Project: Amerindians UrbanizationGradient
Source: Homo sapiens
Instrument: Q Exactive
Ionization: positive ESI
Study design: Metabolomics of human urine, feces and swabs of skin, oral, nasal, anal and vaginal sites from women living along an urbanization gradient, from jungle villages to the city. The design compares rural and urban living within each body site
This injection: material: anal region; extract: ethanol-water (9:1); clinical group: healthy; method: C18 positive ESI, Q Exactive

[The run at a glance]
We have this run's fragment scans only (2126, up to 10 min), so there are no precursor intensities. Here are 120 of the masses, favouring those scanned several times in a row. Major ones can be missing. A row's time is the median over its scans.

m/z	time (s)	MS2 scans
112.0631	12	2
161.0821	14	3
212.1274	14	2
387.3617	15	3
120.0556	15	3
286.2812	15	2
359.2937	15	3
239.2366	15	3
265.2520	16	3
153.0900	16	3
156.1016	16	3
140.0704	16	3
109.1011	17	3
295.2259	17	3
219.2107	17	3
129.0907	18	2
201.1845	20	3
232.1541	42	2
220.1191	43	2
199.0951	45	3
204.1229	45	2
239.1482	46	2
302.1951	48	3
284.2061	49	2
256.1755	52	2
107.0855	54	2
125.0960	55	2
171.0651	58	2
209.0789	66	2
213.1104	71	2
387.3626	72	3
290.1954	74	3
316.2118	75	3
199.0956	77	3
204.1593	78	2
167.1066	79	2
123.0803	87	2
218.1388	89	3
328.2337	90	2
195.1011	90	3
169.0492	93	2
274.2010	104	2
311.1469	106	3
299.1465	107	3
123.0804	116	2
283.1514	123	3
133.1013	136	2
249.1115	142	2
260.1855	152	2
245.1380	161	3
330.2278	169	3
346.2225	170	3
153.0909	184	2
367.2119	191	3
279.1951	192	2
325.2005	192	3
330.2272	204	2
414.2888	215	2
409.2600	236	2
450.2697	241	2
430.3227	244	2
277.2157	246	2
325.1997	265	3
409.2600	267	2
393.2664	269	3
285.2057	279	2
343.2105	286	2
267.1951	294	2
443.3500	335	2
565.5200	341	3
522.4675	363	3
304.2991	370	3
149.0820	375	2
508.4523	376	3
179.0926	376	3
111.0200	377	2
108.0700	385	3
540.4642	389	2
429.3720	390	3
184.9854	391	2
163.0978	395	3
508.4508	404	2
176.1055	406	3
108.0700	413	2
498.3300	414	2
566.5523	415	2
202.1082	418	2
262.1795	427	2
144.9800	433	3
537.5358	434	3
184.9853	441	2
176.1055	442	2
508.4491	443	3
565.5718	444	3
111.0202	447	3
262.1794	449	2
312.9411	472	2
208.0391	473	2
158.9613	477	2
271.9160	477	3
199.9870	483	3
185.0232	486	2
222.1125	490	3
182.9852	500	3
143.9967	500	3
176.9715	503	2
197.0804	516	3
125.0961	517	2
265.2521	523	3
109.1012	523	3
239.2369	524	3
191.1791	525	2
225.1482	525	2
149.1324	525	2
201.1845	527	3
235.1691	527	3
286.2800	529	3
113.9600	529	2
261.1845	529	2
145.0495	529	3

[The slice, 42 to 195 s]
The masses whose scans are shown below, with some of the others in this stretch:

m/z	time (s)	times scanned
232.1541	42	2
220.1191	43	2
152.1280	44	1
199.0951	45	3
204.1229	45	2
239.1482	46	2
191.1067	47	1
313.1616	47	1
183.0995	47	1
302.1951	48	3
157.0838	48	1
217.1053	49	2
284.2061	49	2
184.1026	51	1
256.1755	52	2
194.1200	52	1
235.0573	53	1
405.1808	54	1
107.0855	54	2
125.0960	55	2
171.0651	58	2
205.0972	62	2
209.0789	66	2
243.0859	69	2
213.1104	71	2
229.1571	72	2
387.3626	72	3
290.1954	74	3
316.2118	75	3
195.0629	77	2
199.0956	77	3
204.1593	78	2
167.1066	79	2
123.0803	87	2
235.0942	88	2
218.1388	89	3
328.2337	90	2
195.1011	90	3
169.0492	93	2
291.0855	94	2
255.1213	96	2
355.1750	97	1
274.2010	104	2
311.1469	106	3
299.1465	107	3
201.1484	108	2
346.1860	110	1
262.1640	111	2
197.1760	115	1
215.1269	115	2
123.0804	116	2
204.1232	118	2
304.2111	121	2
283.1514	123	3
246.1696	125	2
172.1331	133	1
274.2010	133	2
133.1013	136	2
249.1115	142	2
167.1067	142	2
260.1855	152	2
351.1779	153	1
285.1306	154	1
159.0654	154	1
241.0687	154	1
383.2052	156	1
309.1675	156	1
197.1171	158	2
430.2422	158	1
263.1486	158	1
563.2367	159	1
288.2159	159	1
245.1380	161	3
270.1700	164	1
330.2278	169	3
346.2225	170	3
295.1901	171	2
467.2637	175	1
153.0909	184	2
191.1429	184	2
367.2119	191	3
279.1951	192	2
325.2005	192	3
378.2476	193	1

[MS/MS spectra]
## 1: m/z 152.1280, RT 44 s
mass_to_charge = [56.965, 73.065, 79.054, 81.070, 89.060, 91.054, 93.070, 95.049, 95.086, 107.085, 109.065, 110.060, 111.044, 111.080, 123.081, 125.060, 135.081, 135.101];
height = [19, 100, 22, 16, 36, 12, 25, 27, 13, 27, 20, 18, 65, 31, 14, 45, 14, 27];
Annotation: Tentatively 2-(2-Ethoxyethoxy)ethanol, CCOCCOCCO (C6H14O3, [M+NH4]+). Some main peaks are unassigned, so the spectrum may be mixed.

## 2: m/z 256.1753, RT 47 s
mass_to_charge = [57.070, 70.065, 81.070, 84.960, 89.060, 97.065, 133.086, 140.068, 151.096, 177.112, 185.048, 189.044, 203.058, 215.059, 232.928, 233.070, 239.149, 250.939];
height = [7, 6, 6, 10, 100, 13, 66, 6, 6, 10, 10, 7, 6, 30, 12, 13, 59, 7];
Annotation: Tentatively pentaethylene glycol, OCCOCCOCCOCCOCCO (C10H22O6, [M+NH4]+). Class: Organooxygen compounds.
Peak formulas, by exact mass: 57.070: C4H9+ | 81.070: C6H9+ | 89.060: C4H9O2+ | 97.065: C6H9O+ | 151.096: C6H15O4+ | 177.112: C8H17O4+ | 239.149: C10H23O6+
Chance of each structure for C10H22O6 [M+NH4]+: pentaethylene glycol, OCCOCCOCCOCCOCCO, p=0.53 | not listed, p=0.47

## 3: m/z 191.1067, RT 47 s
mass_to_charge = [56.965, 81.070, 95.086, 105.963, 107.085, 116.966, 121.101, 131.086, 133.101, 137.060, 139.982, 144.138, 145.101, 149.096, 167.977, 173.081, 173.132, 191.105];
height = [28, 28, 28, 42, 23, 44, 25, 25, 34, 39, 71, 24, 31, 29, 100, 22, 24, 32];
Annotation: The ion is C12H15O2+. A better scan would help confirm this.

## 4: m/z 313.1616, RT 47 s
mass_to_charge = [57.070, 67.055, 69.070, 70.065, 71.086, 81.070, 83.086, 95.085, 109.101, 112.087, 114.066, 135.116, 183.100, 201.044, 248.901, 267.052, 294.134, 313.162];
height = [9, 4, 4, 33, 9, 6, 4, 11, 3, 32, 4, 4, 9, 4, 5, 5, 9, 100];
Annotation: Fragments with one fitting formula: 135.116 C10H15+, 109.101 C8H13+, 95.085 C7H11+, 83.086 C6H11+, 81.070 C6H9+, 71.086 C5H11+, 70.065 C4H8N+, 69.070 C5H9+, 67.055 C5H7+, 57.070 C4H9+.

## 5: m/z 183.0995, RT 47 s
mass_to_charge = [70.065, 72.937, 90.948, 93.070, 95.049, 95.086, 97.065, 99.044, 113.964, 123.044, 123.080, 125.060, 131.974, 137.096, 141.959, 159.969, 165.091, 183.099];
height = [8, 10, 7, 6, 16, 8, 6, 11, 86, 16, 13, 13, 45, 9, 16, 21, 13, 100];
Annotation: Ion formula probably C6H11N6O+. A better scan would help confirm this.

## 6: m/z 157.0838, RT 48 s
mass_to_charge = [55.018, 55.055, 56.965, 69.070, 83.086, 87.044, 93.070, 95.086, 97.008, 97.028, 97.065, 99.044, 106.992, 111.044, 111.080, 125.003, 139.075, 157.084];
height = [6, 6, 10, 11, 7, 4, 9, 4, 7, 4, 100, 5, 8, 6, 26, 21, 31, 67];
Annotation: Comes out with scan 1, and together they fit one molecule, C6H14O3, as [M+NH4]+ there and [M+Na]+ here. That would make the ion C6H14NaO3+.
Peak formulas, by exact mass: 55.018: C3H3O+ | 55.055: C4H7+ | 69.070: C5H9+ | 83.086: C6H11+ | 97.065: C6H9O+ | 157.084: precursor

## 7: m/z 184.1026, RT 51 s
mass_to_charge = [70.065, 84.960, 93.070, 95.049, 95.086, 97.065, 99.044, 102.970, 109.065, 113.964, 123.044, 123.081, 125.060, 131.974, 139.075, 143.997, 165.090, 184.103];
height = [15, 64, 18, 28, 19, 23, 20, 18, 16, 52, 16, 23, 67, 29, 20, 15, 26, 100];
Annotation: No annotation.

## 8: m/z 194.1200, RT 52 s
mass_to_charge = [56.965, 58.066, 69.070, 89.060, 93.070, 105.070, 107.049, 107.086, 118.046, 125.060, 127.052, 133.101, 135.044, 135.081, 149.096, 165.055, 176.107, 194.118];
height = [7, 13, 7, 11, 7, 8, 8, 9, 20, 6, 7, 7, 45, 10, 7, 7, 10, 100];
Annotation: Fragments with one fitting formula: 89.060 C4H9O2+, 58.066 C3H8N+.

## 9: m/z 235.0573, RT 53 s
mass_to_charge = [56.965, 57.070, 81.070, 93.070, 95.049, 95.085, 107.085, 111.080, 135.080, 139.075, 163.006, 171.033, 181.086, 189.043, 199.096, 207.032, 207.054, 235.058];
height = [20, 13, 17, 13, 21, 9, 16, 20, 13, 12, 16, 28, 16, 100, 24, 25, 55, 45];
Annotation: Ion formula probably C10H12NaO5+. A better scan would help confirm this. Some main peaks are unassigned, so the spectrum may be mixed.

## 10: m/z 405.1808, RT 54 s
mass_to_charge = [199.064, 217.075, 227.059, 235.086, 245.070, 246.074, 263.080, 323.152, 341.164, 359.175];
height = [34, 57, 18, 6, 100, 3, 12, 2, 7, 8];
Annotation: Level 4: C24H24N2O4 | [M+H]+.
Peak formulas, by exact mass: 199.064: C12H9NO2+• | 217.075: C15H9N2+ | 227.059: C13H9NO3+• | 235.086: C15H11N2O+ | 245.070: C16H9N2O+ | 263.080: C16H11N2O2+ | 341.164: C23H21N2O+ | 359.175: C23H23N2O2+

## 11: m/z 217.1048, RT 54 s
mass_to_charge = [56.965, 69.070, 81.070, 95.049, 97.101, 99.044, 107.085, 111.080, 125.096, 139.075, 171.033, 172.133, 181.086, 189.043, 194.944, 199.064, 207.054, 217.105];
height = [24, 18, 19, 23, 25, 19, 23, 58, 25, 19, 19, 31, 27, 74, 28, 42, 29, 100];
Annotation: Fragments with one fitting formula: 107.085 C8H11+, 81.070 C6H9+.

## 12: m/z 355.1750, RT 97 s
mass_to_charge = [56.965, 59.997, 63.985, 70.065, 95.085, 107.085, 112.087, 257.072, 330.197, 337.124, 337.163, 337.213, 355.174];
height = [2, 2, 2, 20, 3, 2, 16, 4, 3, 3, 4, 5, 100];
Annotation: Fragments with one fitting formula: 95.085 C7H11+, 70.065 C4H8N+. Ranked ion formulas (unconfirmed): C19H23N4O3+ 0.13.

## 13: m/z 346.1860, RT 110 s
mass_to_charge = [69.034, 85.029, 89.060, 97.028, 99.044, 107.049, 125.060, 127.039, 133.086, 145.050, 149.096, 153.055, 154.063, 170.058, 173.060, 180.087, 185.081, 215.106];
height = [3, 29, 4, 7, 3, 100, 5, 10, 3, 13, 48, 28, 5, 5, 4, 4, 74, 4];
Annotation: Level 3: C16H24O7 | [M+NH4]+ | 2-[4-(3-hydroxybutyl)phenoxy]-6-(hydroxymethyl)oxane-3,4,5-triol or isomer | CC(O)CCc1ccc(OC2OC(CO)C(O)C(O)C2O)cc1. (Organooxygen compounds).
Peak formulas, by exact mass: 69.034: C4H5O+ | 85.029: C4H5O2+ | 97.028: C5H5O2+ | 99.044: C5H7O2+ | 107.049: C7H7O+ | 127.039: C6H7O3+ | 145.050: C6H9O4+ | 149.096: C10H13O+ | 173.060: C11H9O2+ | 215.106: C14H15O2+

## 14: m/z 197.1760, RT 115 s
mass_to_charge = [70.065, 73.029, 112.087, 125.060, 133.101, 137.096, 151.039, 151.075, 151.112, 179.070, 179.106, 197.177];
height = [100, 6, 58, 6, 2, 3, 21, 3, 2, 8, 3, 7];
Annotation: Ion formula probably C10H21N4+.
Peak formulas, by exact mass: 70.065: C4H8N+ | 112.087: C5H10N3+ | 197.177: precursor

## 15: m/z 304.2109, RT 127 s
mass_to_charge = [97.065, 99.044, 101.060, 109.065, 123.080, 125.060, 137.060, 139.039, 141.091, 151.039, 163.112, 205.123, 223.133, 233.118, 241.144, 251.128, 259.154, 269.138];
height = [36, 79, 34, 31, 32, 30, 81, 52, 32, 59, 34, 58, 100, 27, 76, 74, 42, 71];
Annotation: The ion is C15H30NO5+. Another ion of the same compound would help confirm this.
Peak formulas, by exact mass: 97.065: C6H9O+ | 99.044: C5H7O2+ | 101.060: C5H9O2+ | 109.065: C7H9O+ | 125.060: C7H9O2+ | 137.060: C8H9O2+ | 139.039: C7H7O3+ | 141.091: C8H13O2+ | 151.039: C8H7O3+ | 163.112: C11H15O+ | 205.123: C13H17O2+ | 223.133: C13H19O3+ | 241.144: C13H21O4+ | 259.154: C13H23O5+

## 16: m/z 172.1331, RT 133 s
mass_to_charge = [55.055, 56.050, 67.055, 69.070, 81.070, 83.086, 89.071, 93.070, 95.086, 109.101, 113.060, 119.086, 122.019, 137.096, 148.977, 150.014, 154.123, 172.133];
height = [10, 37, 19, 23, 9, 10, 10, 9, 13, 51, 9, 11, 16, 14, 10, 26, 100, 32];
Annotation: C9H18NO2+; most likely C9H17NO2 as [M+H]+. No structure assigned.
Peak formulas, by exact mass: 55.055: C4H7+ | 56.050: C3H6N+ | 67.055: C5H7+ | 69.070: C5H9+ | 81.070: C6H9+ | 83.086: C6H11+ | 93.070: C7H9+ | 95.086: C7H11+ | 109.101: C8H13+ | 113.060: C6H9O2+ | 119.086: C9H11+ | 137.096: C9H13O+ | 154.123: C9H16NO+ | 172.133: precursor

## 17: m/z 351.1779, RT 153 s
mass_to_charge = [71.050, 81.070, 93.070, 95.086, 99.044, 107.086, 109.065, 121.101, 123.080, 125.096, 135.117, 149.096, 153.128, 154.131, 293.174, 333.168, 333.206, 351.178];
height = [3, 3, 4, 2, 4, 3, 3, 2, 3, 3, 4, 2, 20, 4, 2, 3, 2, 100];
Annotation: C17H28NaO6+; most likely C17H28O6 as [M+Na]+. No structure assigned.
Peak formulas, by exact mass: 71.050: C4H7O+ | 81.070: C6H9+ | 93.070: C7H9+ | 95.086: C7H11+ | 99.044: C5H7O2+ | 107.086: C8H11+ | 109.065: C7H9O+ | 135.117: C10H15+ | 149.096: C10H13O+ | 153.128: C10H17O+ | 333.168: C17H26NaO5+ | 351.178: precursor

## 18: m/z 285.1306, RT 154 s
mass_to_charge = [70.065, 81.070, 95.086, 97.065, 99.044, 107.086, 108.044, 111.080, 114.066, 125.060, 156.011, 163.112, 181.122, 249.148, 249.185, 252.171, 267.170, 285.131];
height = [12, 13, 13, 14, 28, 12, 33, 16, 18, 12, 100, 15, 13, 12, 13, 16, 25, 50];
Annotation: Fragments with one fitting formula: 107.086 C8H11+, 95.086 C7H11+, 81.070 C6H9+, 70.065 C4H8N+.

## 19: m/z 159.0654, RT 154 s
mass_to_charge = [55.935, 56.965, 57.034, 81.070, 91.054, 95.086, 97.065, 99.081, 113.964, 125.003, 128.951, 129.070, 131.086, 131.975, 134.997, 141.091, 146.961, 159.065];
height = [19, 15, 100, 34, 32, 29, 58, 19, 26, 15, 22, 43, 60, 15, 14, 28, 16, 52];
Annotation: C7H11O4+; most likely C7H10O4 as [M+H]+. No structure assigned.

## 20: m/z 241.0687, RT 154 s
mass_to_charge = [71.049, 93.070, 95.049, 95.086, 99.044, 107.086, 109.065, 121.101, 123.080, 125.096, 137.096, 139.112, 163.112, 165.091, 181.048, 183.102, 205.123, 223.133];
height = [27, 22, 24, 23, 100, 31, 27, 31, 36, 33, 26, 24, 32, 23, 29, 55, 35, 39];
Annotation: C9H14NaO6+; most likely C9H14O6 as [M+Na]+. No structure assigned.
Peak formulas, by exact mass: 71.049: C4H7O+ | 93.070: C7H9+ | 95.049: C6H7O+ | 95.086: C7H11+ | 99.044: C5H7O2+ | 109.065: C7H9O+ | 181.048: C7H10NaO4+

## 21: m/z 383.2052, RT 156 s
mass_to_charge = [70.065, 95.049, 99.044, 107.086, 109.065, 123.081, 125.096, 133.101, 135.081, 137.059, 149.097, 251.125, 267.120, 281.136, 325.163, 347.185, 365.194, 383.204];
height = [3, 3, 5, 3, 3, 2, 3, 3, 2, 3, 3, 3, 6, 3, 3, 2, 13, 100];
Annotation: Precursor loses H2O to 365.194, 2 H2O to 347.185. Fragments with one fitting formula: 149.097 C10H13O+, 107.086 C8H11+, 70.065 C4H8N+. Ranked ion formulas (unconfirmed): C14H32N4O6P+ 0.17.

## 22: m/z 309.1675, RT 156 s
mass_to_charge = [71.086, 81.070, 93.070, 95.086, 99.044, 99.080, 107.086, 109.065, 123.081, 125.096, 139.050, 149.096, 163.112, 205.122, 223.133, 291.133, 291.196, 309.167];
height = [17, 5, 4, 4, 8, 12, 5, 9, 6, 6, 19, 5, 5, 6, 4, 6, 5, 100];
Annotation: Ion formula probably C15H26NaO5+. Another ion of the same compound would help confirm this.
Peak formulas, by exact mass: 71.086: C5H11+ | 81.070: C6H9+ | 93.070: C7H9+ | 95.086: C7H11+ | 99.044: C5H7O2+ | 99.080: C6H11O+ | 107.086: C8H11+ | 109.065: C7H9O+ | 149.096: C10H13O+ | 163.112: C11H15O+ | 205.122: C13H17O2+ | 223.133: C13H19O3+ | 309.167: precursor

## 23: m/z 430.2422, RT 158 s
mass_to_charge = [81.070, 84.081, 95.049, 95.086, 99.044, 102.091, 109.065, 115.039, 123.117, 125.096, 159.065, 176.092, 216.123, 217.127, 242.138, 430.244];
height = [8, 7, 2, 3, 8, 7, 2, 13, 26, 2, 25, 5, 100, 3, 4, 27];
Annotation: Likely COC(=O)CCC(=O)OCCN1C(C)(C)CC(OC(=O)CCC(=O)OC)CC1(C)C (C21H35NO8, [M+H]+). Class: Carboxylic acids and derivatives.
Peak formulas, by exact mass: 81.070: C6H9+ | 84.081: C5H10N+ tetrahydropyridinium (piperidine type) | 99.044: C5H7O2+ | 102.091: C5H12NO+ | 115.039: C5H7O3+ (*C(=O)CCC(=O)OC) | 123.117: C9H15+ | 159.065: C7H11O4+ (*CCOC(=O)CCC(=O)OC) | 176.092: C7H14NO4+ | 216.123: C10H18NO4+ | 430.244: precursor
Chance of each structure for C21H35NO8 [M+H]+: COC(=O)CCC(=O)OCCN1C(C)(C)CC(OC(=O)CCC(=O)OC)CC1(C)C, p=0.77 | not listed, p=0.23

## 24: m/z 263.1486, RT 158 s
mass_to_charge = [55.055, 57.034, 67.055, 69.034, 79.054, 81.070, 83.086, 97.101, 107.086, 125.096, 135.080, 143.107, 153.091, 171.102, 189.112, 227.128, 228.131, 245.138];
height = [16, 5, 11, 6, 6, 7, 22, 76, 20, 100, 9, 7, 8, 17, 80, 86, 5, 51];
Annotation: [M+H]+ of C12H22O6. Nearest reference: MG 9:1;O2; the fit is partial. Only the carbons, unsaturation and extra oxygens of the chain are known. Class: monoacylglycerol.
Peak formulas, by exact mass: 55.055: C4H7+ | 57.034: C3H5O+ | 67.055: C5H7+ | 69.034: C4H5O+ | 79.054: C6H7+ | 81.070: C6H9+ | 83.086: C6H11+ | 97.101: C7H13+ | 107.086: C8H11+ | 143.107: C8H15O2+ | 153.091: C9H13O2+ | 171.102: C9H15O3+ | 189.112: C9H17O4+ | 227.128: C12H19O4+ | 245.138: C12H21O5+

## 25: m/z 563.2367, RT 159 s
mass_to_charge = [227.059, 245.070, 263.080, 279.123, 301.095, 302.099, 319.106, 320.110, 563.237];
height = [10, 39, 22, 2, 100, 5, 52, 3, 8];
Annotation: Ranked ion formulas (unconfirmed): C29H36N2NaO8+ 0.12.

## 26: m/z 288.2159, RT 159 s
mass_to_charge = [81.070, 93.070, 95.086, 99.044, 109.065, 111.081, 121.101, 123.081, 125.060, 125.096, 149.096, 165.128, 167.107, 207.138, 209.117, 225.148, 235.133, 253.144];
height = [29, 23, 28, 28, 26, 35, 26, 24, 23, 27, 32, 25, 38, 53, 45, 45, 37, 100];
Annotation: Ion formula probably C15H30NO4+. A better scan would help confirm this.
Peak formulas, by exact mass: 81.070: C6H9+ | 93.070: C7H9+ | 95.086: C7H11+ | 99.044: C5H7O2+ | 109.065: C7H9O+ | 111.081: C7H11O+ | 125.060: C7H9O2+ | 149.096: C10H13O+ | 207.138: C13H19O2+ | 225.148: C13H21O3+

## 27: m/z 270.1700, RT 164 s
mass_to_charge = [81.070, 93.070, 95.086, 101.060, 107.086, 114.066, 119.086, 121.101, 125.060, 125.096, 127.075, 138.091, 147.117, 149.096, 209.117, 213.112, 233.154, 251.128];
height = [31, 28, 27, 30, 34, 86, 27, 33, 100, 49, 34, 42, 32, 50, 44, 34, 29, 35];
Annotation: The ion is C14H24NO4+.
Peak formulas, by exact mass: 81.070: C6H9+ | 93.070: C7H9+ | 95.086: C7H11+ | 101.060: C5H9O2+ | 107.086: C8H11+ | 119.086: C9H11+ | 125.060: C7H9O2+ | 127.075: C7H11O2+ | 147.117: C11H15+ | 149.096: C10H13O+ | 209.117: C12H17O3+ | 213.112: C11H17O4+

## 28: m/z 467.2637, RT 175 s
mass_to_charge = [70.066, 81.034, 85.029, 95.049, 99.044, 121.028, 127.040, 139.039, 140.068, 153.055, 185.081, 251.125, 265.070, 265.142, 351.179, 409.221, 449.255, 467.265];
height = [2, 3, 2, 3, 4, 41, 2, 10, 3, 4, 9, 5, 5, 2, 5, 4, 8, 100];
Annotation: The ion is C23H40NaO8+.
Peak formulas, by exact mass: 81.034: C5H5O+ | 85.029: C4H5O2+ | 95.049: C6H7O+ | 99.044: C5H7O2+ | 121.028: C7H5O2+ | 127.040: C6H7O3+ | 139.039: C7H7O3+ | 153.055: C8H9O3+ | 185.081: C9H13O4+ | 251.125: C12H20NaO4+ | 265.070: C11H14NaO6+ | 351.179: C17H28NaO6+ | 467.265: precursor

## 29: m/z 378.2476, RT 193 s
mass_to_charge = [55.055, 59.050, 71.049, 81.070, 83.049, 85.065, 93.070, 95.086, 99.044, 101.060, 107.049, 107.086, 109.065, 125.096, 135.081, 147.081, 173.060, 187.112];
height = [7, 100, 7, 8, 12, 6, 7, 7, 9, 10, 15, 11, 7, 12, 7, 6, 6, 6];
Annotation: Ion formula probably C18H36NO7+.
Peak formulas, by exact mass: 55.055: C4H7+ | 59.050: C3H7O+ | 71.049: C4H7O+ | 81.070: C6H9+ | 83.049: C5H7O+ | 85.065: C5H9O+ | 93.070: C7H9+ | 95.086: C7H11+ | 99.044: C5H7O2+ | 101.060: C5H9O2+ | 107.049: C7H7O+ | 107.086: C8H11+ | 109.065: C7H9O+ | 147.081: C10H11O+ | 173.060: C11H9O2+ | 187.112: C13H15O+

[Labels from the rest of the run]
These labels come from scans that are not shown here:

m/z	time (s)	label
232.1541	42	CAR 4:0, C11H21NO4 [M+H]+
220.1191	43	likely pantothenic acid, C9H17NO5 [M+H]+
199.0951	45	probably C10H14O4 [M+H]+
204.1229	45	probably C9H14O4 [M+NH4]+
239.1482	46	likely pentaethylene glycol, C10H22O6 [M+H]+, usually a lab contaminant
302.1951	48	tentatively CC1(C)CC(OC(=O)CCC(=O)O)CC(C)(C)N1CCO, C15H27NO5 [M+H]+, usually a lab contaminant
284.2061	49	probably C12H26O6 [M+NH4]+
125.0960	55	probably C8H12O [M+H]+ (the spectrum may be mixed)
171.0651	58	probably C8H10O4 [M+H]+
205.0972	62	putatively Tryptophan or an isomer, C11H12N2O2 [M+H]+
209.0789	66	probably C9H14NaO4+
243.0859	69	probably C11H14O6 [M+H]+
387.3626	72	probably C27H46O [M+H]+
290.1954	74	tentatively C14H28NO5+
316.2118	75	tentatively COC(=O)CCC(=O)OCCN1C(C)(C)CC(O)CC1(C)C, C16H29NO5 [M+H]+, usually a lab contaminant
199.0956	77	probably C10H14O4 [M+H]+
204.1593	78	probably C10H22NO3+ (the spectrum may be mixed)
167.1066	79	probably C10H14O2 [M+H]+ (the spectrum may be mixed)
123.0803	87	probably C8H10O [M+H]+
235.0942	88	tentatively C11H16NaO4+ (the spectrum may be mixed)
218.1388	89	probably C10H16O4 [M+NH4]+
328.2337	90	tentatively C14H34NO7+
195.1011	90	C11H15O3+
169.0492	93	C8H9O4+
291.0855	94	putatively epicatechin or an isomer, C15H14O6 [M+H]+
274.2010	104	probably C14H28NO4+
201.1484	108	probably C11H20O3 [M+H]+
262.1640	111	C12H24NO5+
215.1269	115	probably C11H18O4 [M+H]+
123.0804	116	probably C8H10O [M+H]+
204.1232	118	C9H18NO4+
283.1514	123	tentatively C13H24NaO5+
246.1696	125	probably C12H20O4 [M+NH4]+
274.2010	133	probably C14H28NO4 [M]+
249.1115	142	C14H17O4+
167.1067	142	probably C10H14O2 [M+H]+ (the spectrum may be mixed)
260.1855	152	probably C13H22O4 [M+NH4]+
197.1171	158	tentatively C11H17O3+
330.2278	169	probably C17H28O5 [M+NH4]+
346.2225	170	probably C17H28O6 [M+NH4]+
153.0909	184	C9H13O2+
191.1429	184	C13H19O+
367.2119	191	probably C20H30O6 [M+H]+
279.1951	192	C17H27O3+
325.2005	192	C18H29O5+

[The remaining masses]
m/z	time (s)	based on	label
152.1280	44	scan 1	tentatively 2-(2-Ethoxyethoxy)ethanol, C6H14O3 [M+NH4]+ (the spectrum may be mixed), usually a lab contaminant
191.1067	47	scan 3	probably C12H15O2+
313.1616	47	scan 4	unknown
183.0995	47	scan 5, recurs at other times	tentatively C6H11N6O+ (perhaps background, or a peak's tail)
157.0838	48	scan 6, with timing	probably [M+Na]+ of the molecule that gives 152.1280 (tentatively 2-(2-Ethoxyethoxy)ethanol), usually a lab contaminant
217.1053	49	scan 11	unknown
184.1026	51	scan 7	unknown
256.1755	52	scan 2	tentatively pentaethylene glycol, C10H22O6 [M+NH4]+, usually a lab contaminant
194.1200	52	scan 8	unknown
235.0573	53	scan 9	tentatively C10H12NaO5+ (the spectrum may be mixed)
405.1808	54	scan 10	probably C24H24N2O4 [M+H]+
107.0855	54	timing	probably [M+H-H2O]+ of the molecule that gives 125.0960 (C8H12O)
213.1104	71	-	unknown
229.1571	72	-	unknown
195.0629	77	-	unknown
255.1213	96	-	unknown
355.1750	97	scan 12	unknown
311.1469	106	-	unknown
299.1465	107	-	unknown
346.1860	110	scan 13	tentatively 2-[4-(3-hydroxybutyl)phenoxy]-6-(hydroxymethyl)oxane-3,4,5-triol or an isomer, C16H24O7 [M+NH4]+
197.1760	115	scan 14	tentatively C10H21N4+
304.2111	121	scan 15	probably C15H30NO5+
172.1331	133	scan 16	probably C9H17NO2 [M+H]+
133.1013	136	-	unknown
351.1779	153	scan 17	probably C17H28O6 [M+Na]+
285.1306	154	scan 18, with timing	probably [M+Na]+ of the molecule that gives 263.1486 (tentatively MG 9:1;O2 or an isomer)
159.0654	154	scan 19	probably C7H10O4 [M+H]+
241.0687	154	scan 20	probably C9H14O6 [M+Na]+
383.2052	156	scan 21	unknown
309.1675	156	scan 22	tentatively C15H26NaO5+
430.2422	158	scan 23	likely COC(=O)CCC(=O)OCCN1C(C)(C)CC(OC(=O)CCC(=O)OC)CC1(C)C, C21H35NO8 [M+H]+, usually a lab contaminant
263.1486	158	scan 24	tentatively MG 9:1;O2 or an isomer, C12H22O6 [M+H]+
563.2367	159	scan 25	unknown
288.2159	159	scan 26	tentatively C15H30NO4+
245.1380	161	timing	probably [M+H-H2O]+ of the molecule that gives 263.1486 (tentatively MG 9:1;O2 or an isomer)
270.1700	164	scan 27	C14H24NO4+
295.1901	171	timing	probably [M+H-H2O]+ of the molecule that gives 330.2278 (C17H28O5)
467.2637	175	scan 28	C23H40NaO8+
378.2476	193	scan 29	tentatively C18H36NO7+

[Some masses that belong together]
- At 44 s, 2 masses probably come from one molecule, tentatively 2-(2-Ethoxyethoxy)ethanol (C6H14O3), usually a lab contaminant: 152.1280 [M+NH4]+ and 157.0838 [M+Na]+.
- At 55 s, 2 masses probably come from one molecule, C8H12O: 125.0960 [M+H]+ and 107.0855 [M+H-H2O]+.
- At 158 s, 3 masses probably come from one molecule, tentatively MG 9:1;O2 or an isomer (C12H22O6): 263.1486 [M+H]+, 285.1306 [M+Na]+ and 245.1380 [M+H-H2O]+.
- At 169 s, 2 masses probably come from one molecule, C17H28O5: 330.2278 [M+NH4]+ and 295.1901 [M+H-H2O]+.